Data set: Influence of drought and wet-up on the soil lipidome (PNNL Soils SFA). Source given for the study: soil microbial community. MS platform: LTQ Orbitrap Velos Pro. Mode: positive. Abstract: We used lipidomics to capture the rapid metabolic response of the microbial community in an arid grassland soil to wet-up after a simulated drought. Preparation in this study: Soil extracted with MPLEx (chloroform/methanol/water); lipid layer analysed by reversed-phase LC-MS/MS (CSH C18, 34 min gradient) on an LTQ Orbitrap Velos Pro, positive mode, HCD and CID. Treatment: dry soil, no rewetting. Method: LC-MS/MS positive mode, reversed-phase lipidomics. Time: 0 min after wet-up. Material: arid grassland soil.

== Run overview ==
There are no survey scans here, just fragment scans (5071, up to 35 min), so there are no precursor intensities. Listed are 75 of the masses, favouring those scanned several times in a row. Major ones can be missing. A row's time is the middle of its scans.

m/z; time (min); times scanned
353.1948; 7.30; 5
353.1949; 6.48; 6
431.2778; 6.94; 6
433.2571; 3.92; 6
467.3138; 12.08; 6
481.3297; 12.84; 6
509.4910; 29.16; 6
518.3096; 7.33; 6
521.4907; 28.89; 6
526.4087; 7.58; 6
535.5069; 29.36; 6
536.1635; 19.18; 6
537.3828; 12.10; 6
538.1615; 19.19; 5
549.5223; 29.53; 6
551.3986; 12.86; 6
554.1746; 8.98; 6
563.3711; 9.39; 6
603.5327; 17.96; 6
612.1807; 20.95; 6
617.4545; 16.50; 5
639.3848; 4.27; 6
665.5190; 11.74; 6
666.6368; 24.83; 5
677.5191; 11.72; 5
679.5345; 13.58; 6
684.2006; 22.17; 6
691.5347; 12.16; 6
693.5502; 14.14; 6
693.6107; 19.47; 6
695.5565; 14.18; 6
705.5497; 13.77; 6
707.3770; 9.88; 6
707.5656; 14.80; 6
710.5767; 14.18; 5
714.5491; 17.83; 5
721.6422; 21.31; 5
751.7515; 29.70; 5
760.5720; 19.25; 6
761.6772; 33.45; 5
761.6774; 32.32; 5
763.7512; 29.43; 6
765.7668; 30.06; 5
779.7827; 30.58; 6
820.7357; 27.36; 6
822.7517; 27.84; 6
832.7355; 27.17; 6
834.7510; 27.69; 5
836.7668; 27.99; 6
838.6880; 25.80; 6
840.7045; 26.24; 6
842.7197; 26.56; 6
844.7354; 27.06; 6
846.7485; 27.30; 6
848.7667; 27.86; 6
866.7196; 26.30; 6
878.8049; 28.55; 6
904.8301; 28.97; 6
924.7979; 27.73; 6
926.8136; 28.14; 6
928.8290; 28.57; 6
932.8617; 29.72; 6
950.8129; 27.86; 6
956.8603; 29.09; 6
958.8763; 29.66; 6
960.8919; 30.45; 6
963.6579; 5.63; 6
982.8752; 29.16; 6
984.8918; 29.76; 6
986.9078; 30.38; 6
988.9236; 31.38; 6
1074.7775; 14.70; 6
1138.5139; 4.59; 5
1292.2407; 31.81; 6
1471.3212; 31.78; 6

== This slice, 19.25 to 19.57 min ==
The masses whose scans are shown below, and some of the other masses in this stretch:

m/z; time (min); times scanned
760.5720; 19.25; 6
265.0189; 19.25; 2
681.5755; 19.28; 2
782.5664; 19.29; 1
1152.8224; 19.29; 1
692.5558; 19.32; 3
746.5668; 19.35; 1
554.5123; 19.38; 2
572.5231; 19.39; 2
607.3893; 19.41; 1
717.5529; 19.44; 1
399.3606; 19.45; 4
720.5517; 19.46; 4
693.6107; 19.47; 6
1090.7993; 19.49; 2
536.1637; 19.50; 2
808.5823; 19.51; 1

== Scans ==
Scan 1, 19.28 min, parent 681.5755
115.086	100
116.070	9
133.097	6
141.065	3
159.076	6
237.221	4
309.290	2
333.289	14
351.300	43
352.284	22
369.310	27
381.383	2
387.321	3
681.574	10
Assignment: Tentatively CCCCCCCCCCCCCC(CC(=O)NC(CCCN)C(=O)O)OC(=O)CC(O)CCCCCCCC1CC1CCCCCC or a related isomer (C40H76N2O6, [M+H]+). Confidence 0.52. Likely class: Carboxylic acids and derivatives.
Peak assignments: 681.574 C40H77N2O6+ (precursor); 369.310 C21H41N2O3+; 352.284 C21H38NO3+; 351.300 C21H39N2O2+; 333.289 C21H37N2O+; 237.221 C16H29O+; 159.076 C6H11N2O3+; 133.097 C5H13N2O2+; 116.070 C5H10NO2+; 115.086 C5H11N2O+

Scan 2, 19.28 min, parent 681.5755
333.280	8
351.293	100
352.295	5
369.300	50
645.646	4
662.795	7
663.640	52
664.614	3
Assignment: The ion is C40H77N2O6+. This scan alone may not settle the call.

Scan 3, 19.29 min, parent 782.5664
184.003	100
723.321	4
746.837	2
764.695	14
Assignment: Likely the lipid PC 36:4 (C44H80NO8P, [M+H]+). Confidence 0.80.

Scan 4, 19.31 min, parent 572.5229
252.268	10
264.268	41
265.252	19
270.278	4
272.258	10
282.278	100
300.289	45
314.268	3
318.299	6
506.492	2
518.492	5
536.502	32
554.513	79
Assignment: A weak lead: Cer 34:0;O4, C34H69NO5, [M+H]+. Confidence 0.56.
Peak assignments: 554.513 C34H68NO4+; 536.502 C34H66NO3+; 518.492 C34H64NO2+; 318.299 C18H40NO3+; 300.289 C18H38NO2+; 282.278 C18H36NO+; 272.258 C16H34NO2+; 265.252 C18H33O+; 264.268 C18H34N+; 252.268 C17H34N+

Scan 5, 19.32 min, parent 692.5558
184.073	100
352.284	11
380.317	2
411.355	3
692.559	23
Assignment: Lipid: PC O-30:0 (C38H78NO7P, [M+H]+). Only the total of carbons and double bonds is known.
Peak assignments: 692.559 C38H79NO7P+ (precursor); 352.284 C21H38NO3+; 184.073 C5H15NO4P+

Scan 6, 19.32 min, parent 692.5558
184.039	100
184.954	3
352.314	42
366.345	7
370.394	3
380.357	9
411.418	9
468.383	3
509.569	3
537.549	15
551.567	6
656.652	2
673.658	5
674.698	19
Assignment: Ion formula probably C38H79NO7P+. This scan alone may not settle the call.

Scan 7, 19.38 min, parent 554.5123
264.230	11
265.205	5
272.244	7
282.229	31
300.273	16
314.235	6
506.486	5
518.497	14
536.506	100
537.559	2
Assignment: Elutes with scan 4, and the two masses fit one molecule, C34H69NO5, as [M+H]+ there and [M+H-H2O]+ here. So this ion is probably C34H68NO4+.

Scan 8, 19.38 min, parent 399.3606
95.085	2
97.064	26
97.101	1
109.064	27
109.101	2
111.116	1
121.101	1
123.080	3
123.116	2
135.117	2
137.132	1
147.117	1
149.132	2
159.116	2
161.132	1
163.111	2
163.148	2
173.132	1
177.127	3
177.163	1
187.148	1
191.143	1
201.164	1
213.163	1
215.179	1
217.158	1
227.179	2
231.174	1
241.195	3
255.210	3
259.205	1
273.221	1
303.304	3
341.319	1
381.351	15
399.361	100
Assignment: [M+H]+ of C28H46O; best candidate, uncertain: campest-4-en-3-one, CC(C)C(C)CCC(C)C1CCC2C3CCC4=CC(=O)CCC4(C)C3CCC12C. Confidence 0.67. Likely class: Steroids and steroid derivatives.
Possible structures for C28H46O [M+H]+ (probability): campest-4-en-3-one, CC(C)C(C)CCC(C)C1CCC2C3CCC4=CC(=O)CCC4(C)C3CCC12C, p=0.67; CCC(C)CCCC(C)C1CCC2C3CCC4=CC(=O)CCC4(C)C3CCC12C, p=0.03; not listed, p=0.30
Peak assignments: 399.361 C28H47O+ (precursor); 381.351 C28H45+; 341.319 C25H41+; 303.304 C22H39+; 273.221 C19H29O+; 259.205 C18H27O+; 255.210 C19H27+; 241.195 C18H25+; 231.174 C16H23O+; 227.179 C17H23+; 217.158 C15H21O+; 215.179 C16H23+; 213.163 C16H21+; 201.164 C15H21+; 191.143 C13H19O+; 187.148 C14H19+; 177.163 C13H21+; 177.127 C12H17O+; 173.132 C13H17+; 163.148 C12H19+; 163.111 C11H15O+; 161.132 C12H17+; 159.116 C12H15+; 149.132 C11H17+; 147.117 C11H15+; 137.132 C10H17+; 135.117 C10H15+; 123.116 C9H15+; 123.080 C8H11O+; 121.101 C9H13+; 111.116 C8H15+; 109.101 C8H13+; 109.064 C7H9O+; 97.101 C7H13+; 97.064 C6H9O+; 95.085 C7H11+

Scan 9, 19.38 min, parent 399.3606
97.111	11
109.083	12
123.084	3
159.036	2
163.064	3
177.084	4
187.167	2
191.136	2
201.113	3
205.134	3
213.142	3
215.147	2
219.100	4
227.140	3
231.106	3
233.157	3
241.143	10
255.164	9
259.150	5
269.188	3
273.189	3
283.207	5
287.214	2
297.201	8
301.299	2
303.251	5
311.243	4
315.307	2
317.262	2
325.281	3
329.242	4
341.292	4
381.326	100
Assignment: The ion is C28H47O+. This scan alone may not settle the call. Some main peaks are unassigned, so the spectrum may be mixed.

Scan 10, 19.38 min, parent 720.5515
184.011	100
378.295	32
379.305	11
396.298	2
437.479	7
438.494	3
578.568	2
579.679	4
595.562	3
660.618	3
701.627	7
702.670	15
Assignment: The ion is C39H79NO8P+. This scan alone may not settle the call.

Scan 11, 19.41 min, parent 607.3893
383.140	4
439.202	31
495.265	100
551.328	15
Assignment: Ion C38H56O4P+, likely [M+H]+ of C38H55O4P; structure open. Confidence 0.88. Likely class: Organic phosphoric acids and derivatives.
Possible structures for C38H55O4P [M+H]+ (probability): CC(C)(C)c1ccc(OP(=O)(Oc2ccc(C(C)(C)C)cc2C(C)(C)C)Oc2ccc(C(C)(C)C)cc2C(C)(C)C)cc1 (in silico), p=0.16; (2-tert-butylphenyl) bis(2,4-ditert-butylphenyl) phosphate, CC(C)(C)c1ccc(OP(=O)(Oc2ccccc2C(C)(C)C)Oc2ccc(C(C)(C)C)cc2C(C)(C)C)c(C(C)(C)C)c1, p=0.04; not listed, p=0.80
Peak assignments: 551.328 C34H48O4P+; 495.265 C30H40O4P+; 439.202 C26H32O4P+

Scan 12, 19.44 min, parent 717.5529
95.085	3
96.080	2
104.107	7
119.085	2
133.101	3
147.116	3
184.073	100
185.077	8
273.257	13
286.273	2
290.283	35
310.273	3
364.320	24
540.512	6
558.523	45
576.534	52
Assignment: Precursor loses C2H8NO4P to 576.534. Low-mass fragments fit 104.107 C5H14NO+. Ranked ion formulas (unconfirmed): C39H78N2O7P+ 0.31.

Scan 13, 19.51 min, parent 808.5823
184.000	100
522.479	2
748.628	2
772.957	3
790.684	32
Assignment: Ion C46H83NO8P+, likely [M+H]+ of C46H82NO8P; structure open. Confidence 0.78. Likely class: Glycerophospholipids.
Peak assignments: 184.000 C3H7NO6P+

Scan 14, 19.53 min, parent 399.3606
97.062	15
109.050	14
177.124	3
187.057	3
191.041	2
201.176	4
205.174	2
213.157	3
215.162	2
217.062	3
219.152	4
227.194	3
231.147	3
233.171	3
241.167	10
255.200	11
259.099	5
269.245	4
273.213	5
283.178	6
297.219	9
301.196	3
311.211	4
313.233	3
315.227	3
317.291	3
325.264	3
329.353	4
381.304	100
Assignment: The ion is C28H47O+. This scan alone may not settle the call. Some main peaks are unassigned, so the spectrum may be mixed.

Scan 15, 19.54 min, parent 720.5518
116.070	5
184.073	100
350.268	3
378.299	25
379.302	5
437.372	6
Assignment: PC 31:0, C39H78NO8P, [M+H]+; phosphatidylcholine by its class-specific fragments.
Peak assignments: 437.372 C24H54O4P+; 378.299 C23H40NO3+; 184.073 C5H15NO4P+; 116.070 C5H10NO2+

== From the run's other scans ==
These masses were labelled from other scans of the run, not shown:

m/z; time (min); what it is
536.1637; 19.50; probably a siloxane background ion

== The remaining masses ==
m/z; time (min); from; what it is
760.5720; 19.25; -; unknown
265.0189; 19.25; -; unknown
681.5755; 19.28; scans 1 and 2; tentatively CCCCCCCCCCCCCC(CC(=O)NC(CCCN)C(=O)O)OC(=O)CC(O)CCCCCCCC1CC1CCCCCC or an isomer, C40H76N2O6 [M+H]+
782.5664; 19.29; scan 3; likely PC 36:4, C44H80NO8P [M+H]+
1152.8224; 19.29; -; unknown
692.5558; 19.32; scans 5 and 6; PC O-30:0, C38H78NO7P [M+H]+
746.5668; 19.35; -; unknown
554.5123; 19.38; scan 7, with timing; probably [M+H-H2O]+ of the molecule that gives 572.5231 (tentatively Cer 34:0;O4)
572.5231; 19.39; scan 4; tentatively Cer 34:0;O4, C34H69NO5 [M+H]+
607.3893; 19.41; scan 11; probably C38H55O4P [M+H]+
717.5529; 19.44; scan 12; unknown
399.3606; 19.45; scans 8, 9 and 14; tentatively campest-4-en-3-one, C28H46O [M+H]+
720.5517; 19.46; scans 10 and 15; PC 31:0, C39H78NO8P [M+H]+
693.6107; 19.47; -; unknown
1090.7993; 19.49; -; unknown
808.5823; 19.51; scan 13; probably C46H82NO8P [M+H]+

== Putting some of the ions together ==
- At 19.39 min, 2 masses probably come from one molecule, tentatively Cer 34:0;O4 (C34H69NO5): 572.5231 [M+H]+ and 554.5123 [M+H-H2O]+.